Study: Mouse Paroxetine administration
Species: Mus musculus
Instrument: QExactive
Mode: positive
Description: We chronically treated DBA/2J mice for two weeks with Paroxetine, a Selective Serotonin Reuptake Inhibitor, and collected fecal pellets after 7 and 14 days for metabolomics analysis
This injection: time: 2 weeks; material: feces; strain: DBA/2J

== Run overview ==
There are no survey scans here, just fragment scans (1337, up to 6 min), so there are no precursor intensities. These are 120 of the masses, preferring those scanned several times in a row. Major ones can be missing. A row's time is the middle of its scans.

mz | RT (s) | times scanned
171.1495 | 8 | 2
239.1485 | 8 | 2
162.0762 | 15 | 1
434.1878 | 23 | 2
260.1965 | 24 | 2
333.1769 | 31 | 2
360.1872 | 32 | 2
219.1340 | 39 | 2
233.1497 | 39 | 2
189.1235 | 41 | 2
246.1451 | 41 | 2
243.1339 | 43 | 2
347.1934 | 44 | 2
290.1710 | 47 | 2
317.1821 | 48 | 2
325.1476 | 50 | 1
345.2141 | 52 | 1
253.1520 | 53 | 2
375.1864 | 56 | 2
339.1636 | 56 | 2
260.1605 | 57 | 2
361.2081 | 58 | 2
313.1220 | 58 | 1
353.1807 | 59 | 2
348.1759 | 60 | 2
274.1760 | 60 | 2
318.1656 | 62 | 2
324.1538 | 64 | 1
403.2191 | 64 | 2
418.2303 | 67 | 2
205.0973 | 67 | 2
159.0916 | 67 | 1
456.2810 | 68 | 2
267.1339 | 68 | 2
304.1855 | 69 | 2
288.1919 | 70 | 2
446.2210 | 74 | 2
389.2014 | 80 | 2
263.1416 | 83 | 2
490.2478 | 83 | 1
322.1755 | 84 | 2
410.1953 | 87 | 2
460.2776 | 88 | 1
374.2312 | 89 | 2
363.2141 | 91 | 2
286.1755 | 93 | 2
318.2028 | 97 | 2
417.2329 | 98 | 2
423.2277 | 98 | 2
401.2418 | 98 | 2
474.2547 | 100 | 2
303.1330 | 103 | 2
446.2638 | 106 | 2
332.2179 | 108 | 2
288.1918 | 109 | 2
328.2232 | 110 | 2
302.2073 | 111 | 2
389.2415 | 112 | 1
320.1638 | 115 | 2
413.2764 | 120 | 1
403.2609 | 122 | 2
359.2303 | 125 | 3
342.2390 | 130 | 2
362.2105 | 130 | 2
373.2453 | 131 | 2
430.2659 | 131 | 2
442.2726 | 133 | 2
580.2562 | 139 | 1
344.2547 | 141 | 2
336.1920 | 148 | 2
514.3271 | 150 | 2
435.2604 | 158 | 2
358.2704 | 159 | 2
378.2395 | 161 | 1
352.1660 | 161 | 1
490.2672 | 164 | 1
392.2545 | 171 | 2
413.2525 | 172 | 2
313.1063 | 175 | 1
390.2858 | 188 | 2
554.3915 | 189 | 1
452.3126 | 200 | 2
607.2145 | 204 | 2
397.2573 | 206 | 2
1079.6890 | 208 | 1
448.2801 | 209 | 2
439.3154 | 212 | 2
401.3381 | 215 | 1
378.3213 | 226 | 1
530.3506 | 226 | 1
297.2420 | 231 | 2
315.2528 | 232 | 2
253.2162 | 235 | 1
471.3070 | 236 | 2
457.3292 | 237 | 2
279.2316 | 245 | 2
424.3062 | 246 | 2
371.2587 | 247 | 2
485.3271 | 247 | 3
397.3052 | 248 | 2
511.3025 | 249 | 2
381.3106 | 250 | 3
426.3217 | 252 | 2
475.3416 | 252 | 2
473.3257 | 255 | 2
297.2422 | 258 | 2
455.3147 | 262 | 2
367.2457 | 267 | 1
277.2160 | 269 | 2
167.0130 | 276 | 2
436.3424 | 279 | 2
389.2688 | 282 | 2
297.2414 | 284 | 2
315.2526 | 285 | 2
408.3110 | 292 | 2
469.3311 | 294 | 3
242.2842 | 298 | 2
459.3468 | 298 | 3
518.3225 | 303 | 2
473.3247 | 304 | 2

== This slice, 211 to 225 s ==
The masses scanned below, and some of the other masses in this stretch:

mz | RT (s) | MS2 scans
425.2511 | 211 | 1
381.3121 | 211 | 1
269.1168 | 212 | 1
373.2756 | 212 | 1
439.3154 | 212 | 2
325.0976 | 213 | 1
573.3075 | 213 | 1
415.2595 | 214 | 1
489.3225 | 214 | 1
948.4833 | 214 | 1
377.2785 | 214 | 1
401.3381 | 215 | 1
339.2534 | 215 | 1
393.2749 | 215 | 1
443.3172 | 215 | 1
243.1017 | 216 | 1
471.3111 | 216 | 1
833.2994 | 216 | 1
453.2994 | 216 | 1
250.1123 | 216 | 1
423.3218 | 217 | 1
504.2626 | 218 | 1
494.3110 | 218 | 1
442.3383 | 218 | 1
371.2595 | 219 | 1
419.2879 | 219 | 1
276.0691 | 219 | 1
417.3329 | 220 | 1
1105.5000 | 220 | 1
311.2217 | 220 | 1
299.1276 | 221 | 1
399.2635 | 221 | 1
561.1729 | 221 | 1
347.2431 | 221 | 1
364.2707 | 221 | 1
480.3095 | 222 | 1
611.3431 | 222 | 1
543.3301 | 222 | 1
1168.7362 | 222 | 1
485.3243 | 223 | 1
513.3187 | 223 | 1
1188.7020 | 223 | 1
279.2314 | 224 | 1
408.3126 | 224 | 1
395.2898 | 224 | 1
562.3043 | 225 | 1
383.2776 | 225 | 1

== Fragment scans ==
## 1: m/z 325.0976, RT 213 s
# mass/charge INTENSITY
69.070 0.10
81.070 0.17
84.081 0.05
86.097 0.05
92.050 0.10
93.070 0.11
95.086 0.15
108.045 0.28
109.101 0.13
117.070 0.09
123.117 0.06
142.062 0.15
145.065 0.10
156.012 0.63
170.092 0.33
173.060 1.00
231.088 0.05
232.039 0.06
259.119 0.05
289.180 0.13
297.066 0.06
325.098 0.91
Ion C13H17N4O4S+, likely [M+H]+ of C13H16N4O4S; structure open. (p = 0.74).
Peak assignments:
69.070 C5H9+
81.070 C6H9+
84.081 C5H10N+
86.097 C5H12N+
92.050 C6H6N+
93.070 C7H9+
95.086 C7H11+
108.045 C6H6NO+
109.101 C8H13+
117.070 C9H9+
123.117 C9H15+
142.062 C5H8N3O2+
145.065 C10H9O+
156.012 C6H6NO2S+
170.092 C7H12N3O2+
173.060 C11H9O2+
231.088 C11H11N4O2+ (loss of C2H6O2S)
232.039 C7H10N3O4S+ (loss of C6H7N)
259.119 C13H15N4O2+ (loss of H2O2S)
297.066 C11H13N4O4S+ (loss of C2H4)
325.098 C13H17N4O4S+ precursor

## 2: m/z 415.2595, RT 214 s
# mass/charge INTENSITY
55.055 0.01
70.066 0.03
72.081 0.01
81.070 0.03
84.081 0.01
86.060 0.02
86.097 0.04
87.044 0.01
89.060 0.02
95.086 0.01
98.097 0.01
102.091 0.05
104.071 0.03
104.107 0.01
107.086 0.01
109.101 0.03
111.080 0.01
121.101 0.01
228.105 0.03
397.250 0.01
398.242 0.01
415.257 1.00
Best ion formula, uncertain: C22H36N2NaO4+. Another ion of the same compound would help confirm this. (p = 0.73).
Peak assignments:
55.055 C4H7+
70.066 C4H8N+
72.081 C4H10N+
81.070 C6H9+
84.081 C5H10N+
86.060 C4H8NO+
86.097 C5H12N+
87.044 C4H7O2+
95.086 C7H11+
98.097 C6H12N+
102.091 C5H12NO+
104.071 C4H10NO2+
104.107 C5H14NO+
107.086 C8H11+
109.101 C8H13+
111.080 C7H11O+
121.101 C9H13+
415.257 C22H36N2NaO4+ precursor

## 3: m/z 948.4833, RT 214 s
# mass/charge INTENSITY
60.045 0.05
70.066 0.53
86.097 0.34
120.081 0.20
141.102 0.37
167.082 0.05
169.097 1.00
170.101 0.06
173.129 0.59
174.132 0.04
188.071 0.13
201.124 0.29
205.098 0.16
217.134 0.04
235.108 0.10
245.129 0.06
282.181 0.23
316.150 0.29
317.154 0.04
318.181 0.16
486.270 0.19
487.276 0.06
Best ion formula, uncertain: C47H66N9O12+. (p = 0.87).
Peak assignments:
60.045 C2H6NO+
70.066 C4H8N+
86.097 C5H12N+
141.102 C7H13N2O+
167.082 C8H11N2O2+
169.097 C8H13N2O2+
173.129 C8H17N2O2+
188.071 C11H10NO2+
201.124 C9H17N2O3+
205.098 C11H13N2O2+
217.134 C13H17N2O+
235.108 C12H15N2O3+
245.129 C14H17N2O2+
282.181 C14H24N3O3+

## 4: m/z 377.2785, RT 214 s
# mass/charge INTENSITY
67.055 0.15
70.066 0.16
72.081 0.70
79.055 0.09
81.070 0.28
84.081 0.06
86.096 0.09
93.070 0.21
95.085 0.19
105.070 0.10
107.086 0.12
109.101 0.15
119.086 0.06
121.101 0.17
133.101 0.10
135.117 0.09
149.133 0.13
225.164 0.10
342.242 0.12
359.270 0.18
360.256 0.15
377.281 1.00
Best ion formula, uncertain: C22H37N2O3+. (p = 0.72).
Peak assignments:
67.055 C5H7+
70.066 C4H8N+
72.081 C4H10N+
79.055 C6H7+
81.070 C6H9+
84.081 C5H10N+
86.096 C5H12N+
93.070 C7H9+
95.085 C7H11+
105.070 C8H9+
107.086 C8H11+
109.101 C8H13+
119.086 C9H11+
121.101 C9H13+
133.101 C10H13+
135.117 C10H15+
149.133 C11H17+
342.242 C22H32NO2+ (loss of H2O + NH3)
359.270 C22H35N2O2+ (loss of H2O)
377.281 C22H37N2O3+ precursor

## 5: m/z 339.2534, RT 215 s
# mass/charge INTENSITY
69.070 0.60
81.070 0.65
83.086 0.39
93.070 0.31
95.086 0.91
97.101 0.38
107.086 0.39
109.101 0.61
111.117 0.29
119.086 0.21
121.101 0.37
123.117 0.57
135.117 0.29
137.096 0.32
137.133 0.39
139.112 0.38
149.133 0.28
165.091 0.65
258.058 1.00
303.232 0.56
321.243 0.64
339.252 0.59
Ion C20H35O4+, likely [M+H]+ of C20H34O4; structure open. (p = 0.70).
Peak assignments:
69.070 C5H9+
81.070 C6H9+
83.086 C6H11+
93.070 C7H9+
95.086 C7H11+
97.101 C7H13+
107.086 C8H11+
109.101 C8H13+
111.117 C8H15+
119.086 C9H11+
121.101 C9H13+
123.117 C9H15+
135.117 C10H15+
137.096 C9H13O+
137.133 C10H17+
139.112 C9H15O+
149.133 C11H17+
165.091 C10H13O2+
303.232 C20H31O2+ (loss of 2 H2O)
321.243 C20H33O3+ (loss of H2O)
339.252 C20H35O4+ precursor
Possible structures for C20H34O4 [M+H]+ (probability):
CCC1OC(=O)CC(=O)C(C)C(C)C(C)CCC(=O)C(C)CC1C: 7%
CCC=CC(CC)CCCC1(CC)CC(C=CC(=O)O)(CC)OO1: 4%
none of these: 89%

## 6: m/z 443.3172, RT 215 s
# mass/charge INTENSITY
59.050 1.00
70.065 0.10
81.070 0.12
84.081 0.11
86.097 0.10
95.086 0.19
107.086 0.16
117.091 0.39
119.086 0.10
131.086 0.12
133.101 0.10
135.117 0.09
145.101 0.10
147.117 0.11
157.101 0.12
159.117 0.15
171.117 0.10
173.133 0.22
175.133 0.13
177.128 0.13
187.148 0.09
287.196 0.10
Fragments with one fitting formula: 173.133 C13H17+, 171.117 C13H15+, 159.117 C12H15+, 157.101 C12H13+, 147.117 C11H15+, 145.101 C11H13+, 135.117 C10H15+, 133.101 C10H13+, 131.086 C10H11+, 119.086 C9H11+, 107.086 C8H11+, 95.086 C7H11+, 86.097 C5H12N+, 84.081 C5H10N+, 81.070 C6H9+, 70.065 C4H8N+, 59.050 C3H7O+. Formula: undetermined. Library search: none.

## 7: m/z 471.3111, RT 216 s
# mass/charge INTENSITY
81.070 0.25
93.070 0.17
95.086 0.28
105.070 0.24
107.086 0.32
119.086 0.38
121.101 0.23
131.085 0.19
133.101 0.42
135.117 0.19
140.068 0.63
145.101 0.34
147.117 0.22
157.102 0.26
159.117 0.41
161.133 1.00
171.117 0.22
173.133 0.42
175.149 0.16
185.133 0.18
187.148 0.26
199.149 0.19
Fragments with one fitting formula: 173.133 C13H17+, 171.117 C13H15+, 161.133 C12H17+, 159.117 C12H15+, 157.102 C12H13+, 147.117 C11H15+, 145.101 C11H13+, 135.117 C10H15+, 133.101 C10H13+, 131.085 C10H11+, 121.101 C9H13+, 119.086 C9H11+, 107.086 C8H11+, 105.070 C8H9+, 95.086 C7H11+, 93.070 C7H9+, 81.070 C6H9+. Formula: undetermined. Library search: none.

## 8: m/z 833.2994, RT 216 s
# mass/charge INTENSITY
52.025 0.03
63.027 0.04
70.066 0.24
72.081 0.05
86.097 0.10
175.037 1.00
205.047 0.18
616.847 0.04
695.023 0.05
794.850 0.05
Fragments with one fitting formula: 86.097 C5H12N+, 70.066 C4H8N+. Formula: undetermined. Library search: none.

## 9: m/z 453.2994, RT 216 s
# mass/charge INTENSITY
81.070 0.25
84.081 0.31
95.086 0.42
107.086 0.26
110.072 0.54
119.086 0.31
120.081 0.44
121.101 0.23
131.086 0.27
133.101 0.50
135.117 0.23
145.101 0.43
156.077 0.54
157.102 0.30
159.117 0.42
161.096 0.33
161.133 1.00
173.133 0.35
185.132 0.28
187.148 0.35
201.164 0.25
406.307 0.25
Fragments with one fitting formula: 173.133 C13H17+, 161.133 C12H17+, 159.117 C12H15+, 157.102 C12H13+, 145.101 C11H13+, 135.117 C10H15+, 133.101 C10H13+, 131.086 C10H11+, 121.101 C9H13+, 119.086 C9H11+, 107.086 C8H11+, 95.086 C7H11+, 84.081 C5H10N+, 81.070 C6H9+. Formula: undetermined. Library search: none.

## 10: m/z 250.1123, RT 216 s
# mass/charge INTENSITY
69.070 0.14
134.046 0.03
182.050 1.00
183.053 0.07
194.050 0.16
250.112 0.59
[M+H]+ of C11H15N5S; best candidate, uncertain: N-(3-methylbut-2-enyl)-2-methylsulfanyl-7H-purin-6-amine, CSc1nc(NCC=C(C)C)c2[nH]cnc2n1. (p = 0.62).
Peak assignments:
69.070 C5H9+
182.050 C6H8N5S+ (loss of C5H8)
194.050 C7H8N5S+ (loss of C4H8)
250.112 C11H16N5S+ precursor
Possible structures for C11H15N5S [M+H]+ (probability):
N-(3-methylbut-2-enyl)-2-methylsulfanyl-7H-purin-6-amine, CSc1nc(NCC=C(C)C)c2[nH]cnc2n1: 62%
none of these: 38%

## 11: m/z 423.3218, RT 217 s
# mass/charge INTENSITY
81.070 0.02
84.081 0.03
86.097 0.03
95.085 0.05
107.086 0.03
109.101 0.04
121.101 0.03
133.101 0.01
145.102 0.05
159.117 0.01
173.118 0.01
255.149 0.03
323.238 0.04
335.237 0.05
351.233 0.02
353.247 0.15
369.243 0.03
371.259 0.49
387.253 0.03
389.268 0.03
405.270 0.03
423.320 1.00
Best ion formula, uncertain: C24H43N2O4+. Another ion of the same compound would help confirm this.

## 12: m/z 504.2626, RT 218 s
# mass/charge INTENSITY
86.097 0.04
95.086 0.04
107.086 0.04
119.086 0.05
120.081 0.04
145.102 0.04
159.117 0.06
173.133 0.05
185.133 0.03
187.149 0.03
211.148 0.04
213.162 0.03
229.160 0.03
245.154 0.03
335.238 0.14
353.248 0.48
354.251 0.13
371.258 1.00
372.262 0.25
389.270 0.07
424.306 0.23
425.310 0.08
Best ion formula, uncertain: C24H42NO8S+.

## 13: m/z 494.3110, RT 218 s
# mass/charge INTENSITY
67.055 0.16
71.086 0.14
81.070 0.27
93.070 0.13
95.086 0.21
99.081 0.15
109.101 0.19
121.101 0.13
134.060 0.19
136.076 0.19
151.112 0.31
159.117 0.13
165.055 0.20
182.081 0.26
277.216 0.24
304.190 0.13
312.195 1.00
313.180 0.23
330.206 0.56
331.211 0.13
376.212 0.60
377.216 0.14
Ion C27H44NO7+, likely [M+H]+ of C27H43NO7; structure open. (p = 0.72).
Peak assignments:
67.055 C5H7+
71.086 C5H11+
81.070 C6H9+
93.070 C7H9+
95.086 C7H11+
99.081 C6H11O+
109.101 C8H13+
121.101 C9H13+
134.060 C8H8NO+
136.076 C8H10NO+
151.112 C10H15O+
159.117 C12H15+
165.055 C9H9O3+
182.081 C9H12NO3+
277.216 C18H29O2+
304.190 C18H26NO3+
312.195 C17H28O5+•
330.206 C20H28NO3+
376.212 C21H30NO5+

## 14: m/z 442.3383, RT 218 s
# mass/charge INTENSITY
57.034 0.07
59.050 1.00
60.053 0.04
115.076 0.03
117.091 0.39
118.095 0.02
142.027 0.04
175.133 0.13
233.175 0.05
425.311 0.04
Likely PPG (7), CC(O)COC(C)COC(C)COC(C)COC(C)COC(C)COC(C)CO (C21H44O8, [M+NH4]+). (p = 0.86). Likely class: Organooxygen compounds.
Peak assignments:
57.034 C3H5O+
59.050 C3H7O+
117.091 C6H13O2+
175.133 C9H19O3+
233.175 C12H25O4+
Possible structures for C21H44O8 [M+NH4]+ (probability):
PPG (7), CC(O)COC(C)COC(C)COC(C)COC(C)COC(C)COC(C)CO: 86%
CC(O)COCC(C)OCC(C)OCC(C)OCC(C)OCC(C)OCC(C)O: 3%
none of these: 11%

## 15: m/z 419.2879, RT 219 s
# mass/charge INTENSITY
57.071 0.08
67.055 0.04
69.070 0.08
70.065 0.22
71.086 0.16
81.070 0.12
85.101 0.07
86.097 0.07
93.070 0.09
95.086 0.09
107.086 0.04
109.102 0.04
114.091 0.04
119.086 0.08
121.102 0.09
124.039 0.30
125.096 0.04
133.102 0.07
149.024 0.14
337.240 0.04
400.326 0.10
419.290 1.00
Best ion formula, uncertain: C22H40N2NaO4+. Another ion of the same compound would help confirm this. (p = 0.81).
Peak assignments:
57.071 C4H9+
67.055 C5H7+
69.070 C5H9+
70.065 C4H8N+
71.086 C5H11+
81.070 C6H9+
85.101 C6H13+
86.097 C5H12N+
93.070 C7H9+
95.086 C7H11+
107.086 C8H11+
109.102 C8H13+
114.091 C6H12NO+
119.086 C9H11+
121.102 C9H13+
124.039 C6H6NO2+
125.096 C8H13O+
133.102 C10H13+
149.024 C8H5O3+
337.240 C20H33O4+ (loss of C2H7N2Na)
419.290 C22H40N2NaO4+ precursor

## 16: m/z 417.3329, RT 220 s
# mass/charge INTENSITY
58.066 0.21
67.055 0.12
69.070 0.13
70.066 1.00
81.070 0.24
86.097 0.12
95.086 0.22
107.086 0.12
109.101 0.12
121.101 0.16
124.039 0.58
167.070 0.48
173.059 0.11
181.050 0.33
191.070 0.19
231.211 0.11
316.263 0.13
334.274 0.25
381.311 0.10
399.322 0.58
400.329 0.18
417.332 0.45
Mass differences fit H2O to 399.322. Fragments with one fitting formula: 121.101 C9H13+, 109.101 C8H13+, 107.086 C8H11+, 95.086 C7H11+, 86.097 C5H12N+, 81.070 C6H9+, 70.066 C4H8N+, 69.070 C5H9+, 67.055 C5H7+, 58.066 C3H8N+. Formula: undetermined. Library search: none.

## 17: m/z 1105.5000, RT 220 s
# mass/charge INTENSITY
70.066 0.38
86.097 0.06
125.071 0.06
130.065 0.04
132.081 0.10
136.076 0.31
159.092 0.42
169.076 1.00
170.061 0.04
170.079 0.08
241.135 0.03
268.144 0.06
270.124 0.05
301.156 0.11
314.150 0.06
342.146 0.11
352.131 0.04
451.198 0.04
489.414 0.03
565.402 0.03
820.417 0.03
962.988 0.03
Fragments with one fitting formula: 159.092 C10H11N2+, 132.081 C9H10N+, 86.097 C5H12N+, 70.066 C4H8N+. Formula: undetermined. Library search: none.

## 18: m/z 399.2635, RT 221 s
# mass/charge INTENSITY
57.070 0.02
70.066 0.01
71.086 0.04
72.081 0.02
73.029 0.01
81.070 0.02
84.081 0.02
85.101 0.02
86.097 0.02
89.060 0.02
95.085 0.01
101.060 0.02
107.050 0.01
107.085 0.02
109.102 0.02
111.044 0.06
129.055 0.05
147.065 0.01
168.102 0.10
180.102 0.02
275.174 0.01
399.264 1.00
Fragments with one fitting formula: 109.102 C8H13+, 107.085 C8H11+, 107.050 C7H7O+, 95.085 C7H11+, 89.060 C4H9O2+, 86.097 C5H12N+, 85.101 C6H13+, 84.081 C5H10N+, 81.070 C6H9+, 73.029 C3H5O2+, 72.081 C4H10N+, 71.086 C5H11+, 70.066 C4H8N+, 57.070 C4H9+. Formula: undetermined. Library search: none.

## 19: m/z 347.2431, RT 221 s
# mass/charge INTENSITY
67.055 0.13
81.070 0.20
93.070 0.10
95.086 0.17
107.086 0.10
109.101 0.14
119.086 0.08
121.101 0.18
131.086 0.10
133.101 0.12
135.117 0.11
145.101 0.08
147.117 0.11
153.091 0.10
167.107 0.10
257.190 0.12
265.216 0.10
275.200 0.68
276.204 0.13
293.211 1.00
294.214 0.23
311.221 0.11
Ion C18H35O6+, likely [M+H]+ of C18H34O6; structure open. (p = 1.00). Likely class: Fatty Acyls.
Peak assignments:
67.055 C5H7+
81.070 C6H9+
93.070 C7H9+
95.086 C7H11+
107.086 C8H11+
109.101 C8H13+
119.086 C9H11+
121.101 C9H13+
131.086 C10H11+
133.101 C10H13+
135.117 C10H15+
145.101 C11H13+
147.117 C11H15+
153.091 C9H13O2+
167.107 C10H15O2+
257.190 C18H25O+
265.216 C17H29O2+
275.200 C18H27O2+
293.211 C18H29O3+ (loss of 3 H2O)
311.221 C18H31O4+ (loss of 2 H2O)

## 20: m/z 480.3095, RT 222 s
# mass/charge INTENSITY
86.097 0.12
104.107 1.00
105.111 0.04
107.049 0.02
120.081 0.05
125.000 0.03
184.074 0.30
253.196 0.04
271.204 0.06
Tentatively the lipid LPC 15:1 (C23H46NO7P, [M+H]+). (p = 0.55).
Peak assignments:
86.097 C5H12N+
104.107 C5H14NO+
184.074 C5H15NO4P+

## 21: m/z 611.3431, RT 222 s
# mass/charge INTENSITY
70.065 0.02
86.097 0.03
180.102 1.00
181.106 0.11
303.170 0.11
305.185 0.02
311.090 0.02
Best ion formula, uncertain: C33H47N4O7+. (p = 0.88). Likely class: Tetrapyrroles and derivatives.
Peak assignments:
180.102 C10H14NO2+
303.170 C17H23N2O3+

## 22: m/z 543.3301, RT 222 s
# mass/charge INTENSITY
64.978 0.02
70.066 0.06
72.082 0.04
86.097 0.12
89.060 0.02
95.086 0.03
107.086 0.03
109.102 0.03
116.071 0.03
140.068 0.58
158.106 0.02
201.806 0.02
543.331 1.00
Fragments with one fitting formula: 116.071 C5H10NO2+, 95.086 C7H11+, 86.097 C5H12N+, 72.082 C4H10N+, 70.066 C4H8N+. Formula: undetermined. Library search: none.

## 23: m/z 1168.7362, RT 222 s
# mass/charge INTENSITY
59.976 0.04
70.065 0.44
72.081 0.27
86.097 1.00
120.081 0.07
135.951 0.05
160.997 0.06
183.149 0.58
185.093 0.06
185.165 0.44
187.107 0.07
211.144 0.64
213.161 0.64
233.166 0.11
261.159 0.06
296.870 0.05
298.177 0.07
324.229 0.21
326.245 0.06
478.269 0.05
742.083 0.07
Fragments with one fitting formula: 86.097 C5H12N+, 72.081 C4H10N+, 70.065 C4H8N+. Formula: undetermined. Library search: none.

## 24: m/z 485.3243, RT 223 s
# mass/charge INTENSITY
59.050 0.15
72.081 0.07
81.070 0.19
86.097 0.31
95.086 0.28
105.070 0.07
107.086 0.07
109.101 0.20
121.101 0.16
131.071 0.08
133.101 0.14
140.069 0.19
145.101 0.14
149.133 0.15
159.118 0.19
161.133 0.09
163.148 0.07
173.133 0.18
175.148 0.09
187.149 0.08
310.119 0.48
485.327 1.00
Fragments with one fitting formula: 173.133 C13H17+, 163.148 C12H19+, 161.133 C12H17+, 159.118 C12H15+, 149.133 C11H17+, 145.101 C11H13+, 133.101 C10H13+, 131.071 C6H11O3+, 121.101 C9H13+, 109.101 C8H13+, 107.086 C8H11+, 105.070 C8H9+, 95.086 C7H11+, 86.097 C5H12N+, 81.070 C6H9+, 72.081 C4H10N+, 59.050 C3H7O+. Formula: undetermined. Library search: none.

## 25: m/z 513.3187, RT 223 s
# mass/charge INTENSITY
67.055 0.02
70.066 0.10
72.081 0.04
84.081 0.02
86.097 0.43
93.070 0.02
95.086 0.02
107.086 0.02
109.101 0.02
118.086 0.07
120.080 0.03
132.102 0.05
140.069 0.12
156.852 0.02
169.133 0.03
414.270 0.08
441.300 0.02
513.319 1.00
Fragments with one fitting formula: 118.086 C5H12NO2+, 109.101 C8H13+, 95.086 C7H11+, 93.070 C7H9+, 86.097 C5H12N+, 72.081 C4H10N+, 70.066 C4H8N+. Formula: undetermined. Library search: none.

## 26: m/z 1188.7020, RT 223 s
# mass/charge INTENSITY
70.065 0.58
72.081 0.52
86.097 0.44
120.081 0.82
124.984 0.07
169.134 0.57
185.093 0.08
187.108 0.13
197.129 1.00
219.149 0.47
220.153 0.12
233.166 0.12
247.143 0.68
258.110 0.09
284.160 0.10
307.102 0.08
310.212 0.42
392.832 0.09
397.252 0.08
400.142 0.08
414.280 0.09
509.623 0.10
Fragments with one fitting formula: 86.097 C5H12N+, 72.081 C4H10N+, 70.065 C4H8N+. Formula: undetermined. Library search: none.

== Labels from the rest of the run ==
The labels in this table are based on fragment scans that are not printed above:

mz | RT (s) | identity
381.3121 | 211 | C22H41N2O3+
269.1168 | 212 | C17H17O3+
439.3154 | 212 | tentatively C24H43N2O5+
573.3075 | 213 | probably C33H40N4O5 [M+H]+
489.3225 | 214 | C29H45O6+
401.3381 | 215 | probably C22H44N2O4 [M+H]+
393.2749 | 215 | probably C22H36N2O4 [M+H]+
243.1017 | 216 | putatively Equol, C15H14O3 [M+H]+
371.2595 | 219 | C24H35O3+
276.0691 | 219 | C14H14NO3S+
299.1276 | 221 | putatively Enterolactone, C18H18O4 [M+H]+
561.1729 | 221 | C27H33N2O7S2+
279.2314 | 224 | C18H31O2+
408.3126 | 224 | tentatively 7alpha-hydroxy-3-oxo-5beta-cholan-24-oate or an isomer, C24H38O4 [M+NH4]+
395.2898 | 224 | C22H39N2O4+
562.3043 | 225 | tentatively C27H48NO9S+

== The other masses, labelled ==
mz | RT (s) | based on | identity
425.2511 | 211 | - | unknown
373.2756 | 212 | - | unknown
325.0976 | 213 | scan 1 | probably C13H16N4O4S [M+H]+
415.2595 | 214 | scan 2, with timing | probably [M+Na]+ of the molecule that gives 393.2749 (C22H36N2O4)
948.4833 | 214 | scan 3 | tentatively C47H66N9O12+
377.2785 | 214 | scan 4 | tentatively C22H37N2O3+
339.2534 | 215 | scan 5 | probably C20H34O4 [M+H]+
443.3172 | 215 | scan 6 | unknown
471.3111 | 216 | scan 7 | unknown
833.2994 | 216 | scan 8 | unknown
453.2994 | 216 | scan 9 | unknown
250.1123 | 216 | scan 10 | tentatively N-(3-methylbut-2-enyl)-2-methylsulfanyl-7H-purin-6-amine, C11H15N5S [M+H]+
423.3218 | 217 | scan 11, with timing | tentatively C24H43N2O4+, though it may just be [M+Na]+ of the molecule that gives 401.3381 (C22H44N2O4)
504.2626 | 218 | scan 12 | tentatively C24H42NO8S+
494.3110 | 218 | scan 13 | probably C27H43NO7 [M+H]+
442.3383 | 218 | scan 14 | likely PPG (7), C21H44O8 [M+NH4]+, usually a lab contaminant
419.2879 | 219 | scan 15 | tentatively C22H40N2NaO4+
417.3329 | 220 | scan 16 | unknown
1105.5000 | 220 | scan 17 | unknown
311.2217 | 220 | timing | probably [M+H-2H2O]+ of the molecule that gives 347.2431 (C18H34O6)
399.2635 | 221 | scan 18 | unknown
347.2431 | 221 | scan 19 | probably C18H34O6 [M+H]+
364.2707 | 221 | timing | probably [M+NH4]+ of the molecule that gives 347.2431 (C18H34O6)
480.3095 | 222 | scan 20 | tentatively LPC 15:1, C23H46NO7P [M+H]+
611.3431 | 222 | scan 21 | tentatively C33H47N4O7+
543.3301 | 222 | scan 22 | unknown
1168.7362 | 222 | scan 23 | unknown
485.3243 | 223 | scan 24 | unknown
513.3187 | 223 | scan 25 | unknown
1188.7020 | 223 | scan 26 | unknown
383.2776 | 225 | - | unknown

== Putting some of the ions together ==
- At 215 s, 2 masses probably come from one molecule, C22H36N2O4: 393.2749 [M+H]+ and 415.2595 [M+Na]+.
- At 221 s, 3 masses probably come from one molecule, C18H34O6: 347.2431 [M+H]+, 364.2707 [M+NH4]+ and 311.2217 [M+H-2H2O]+.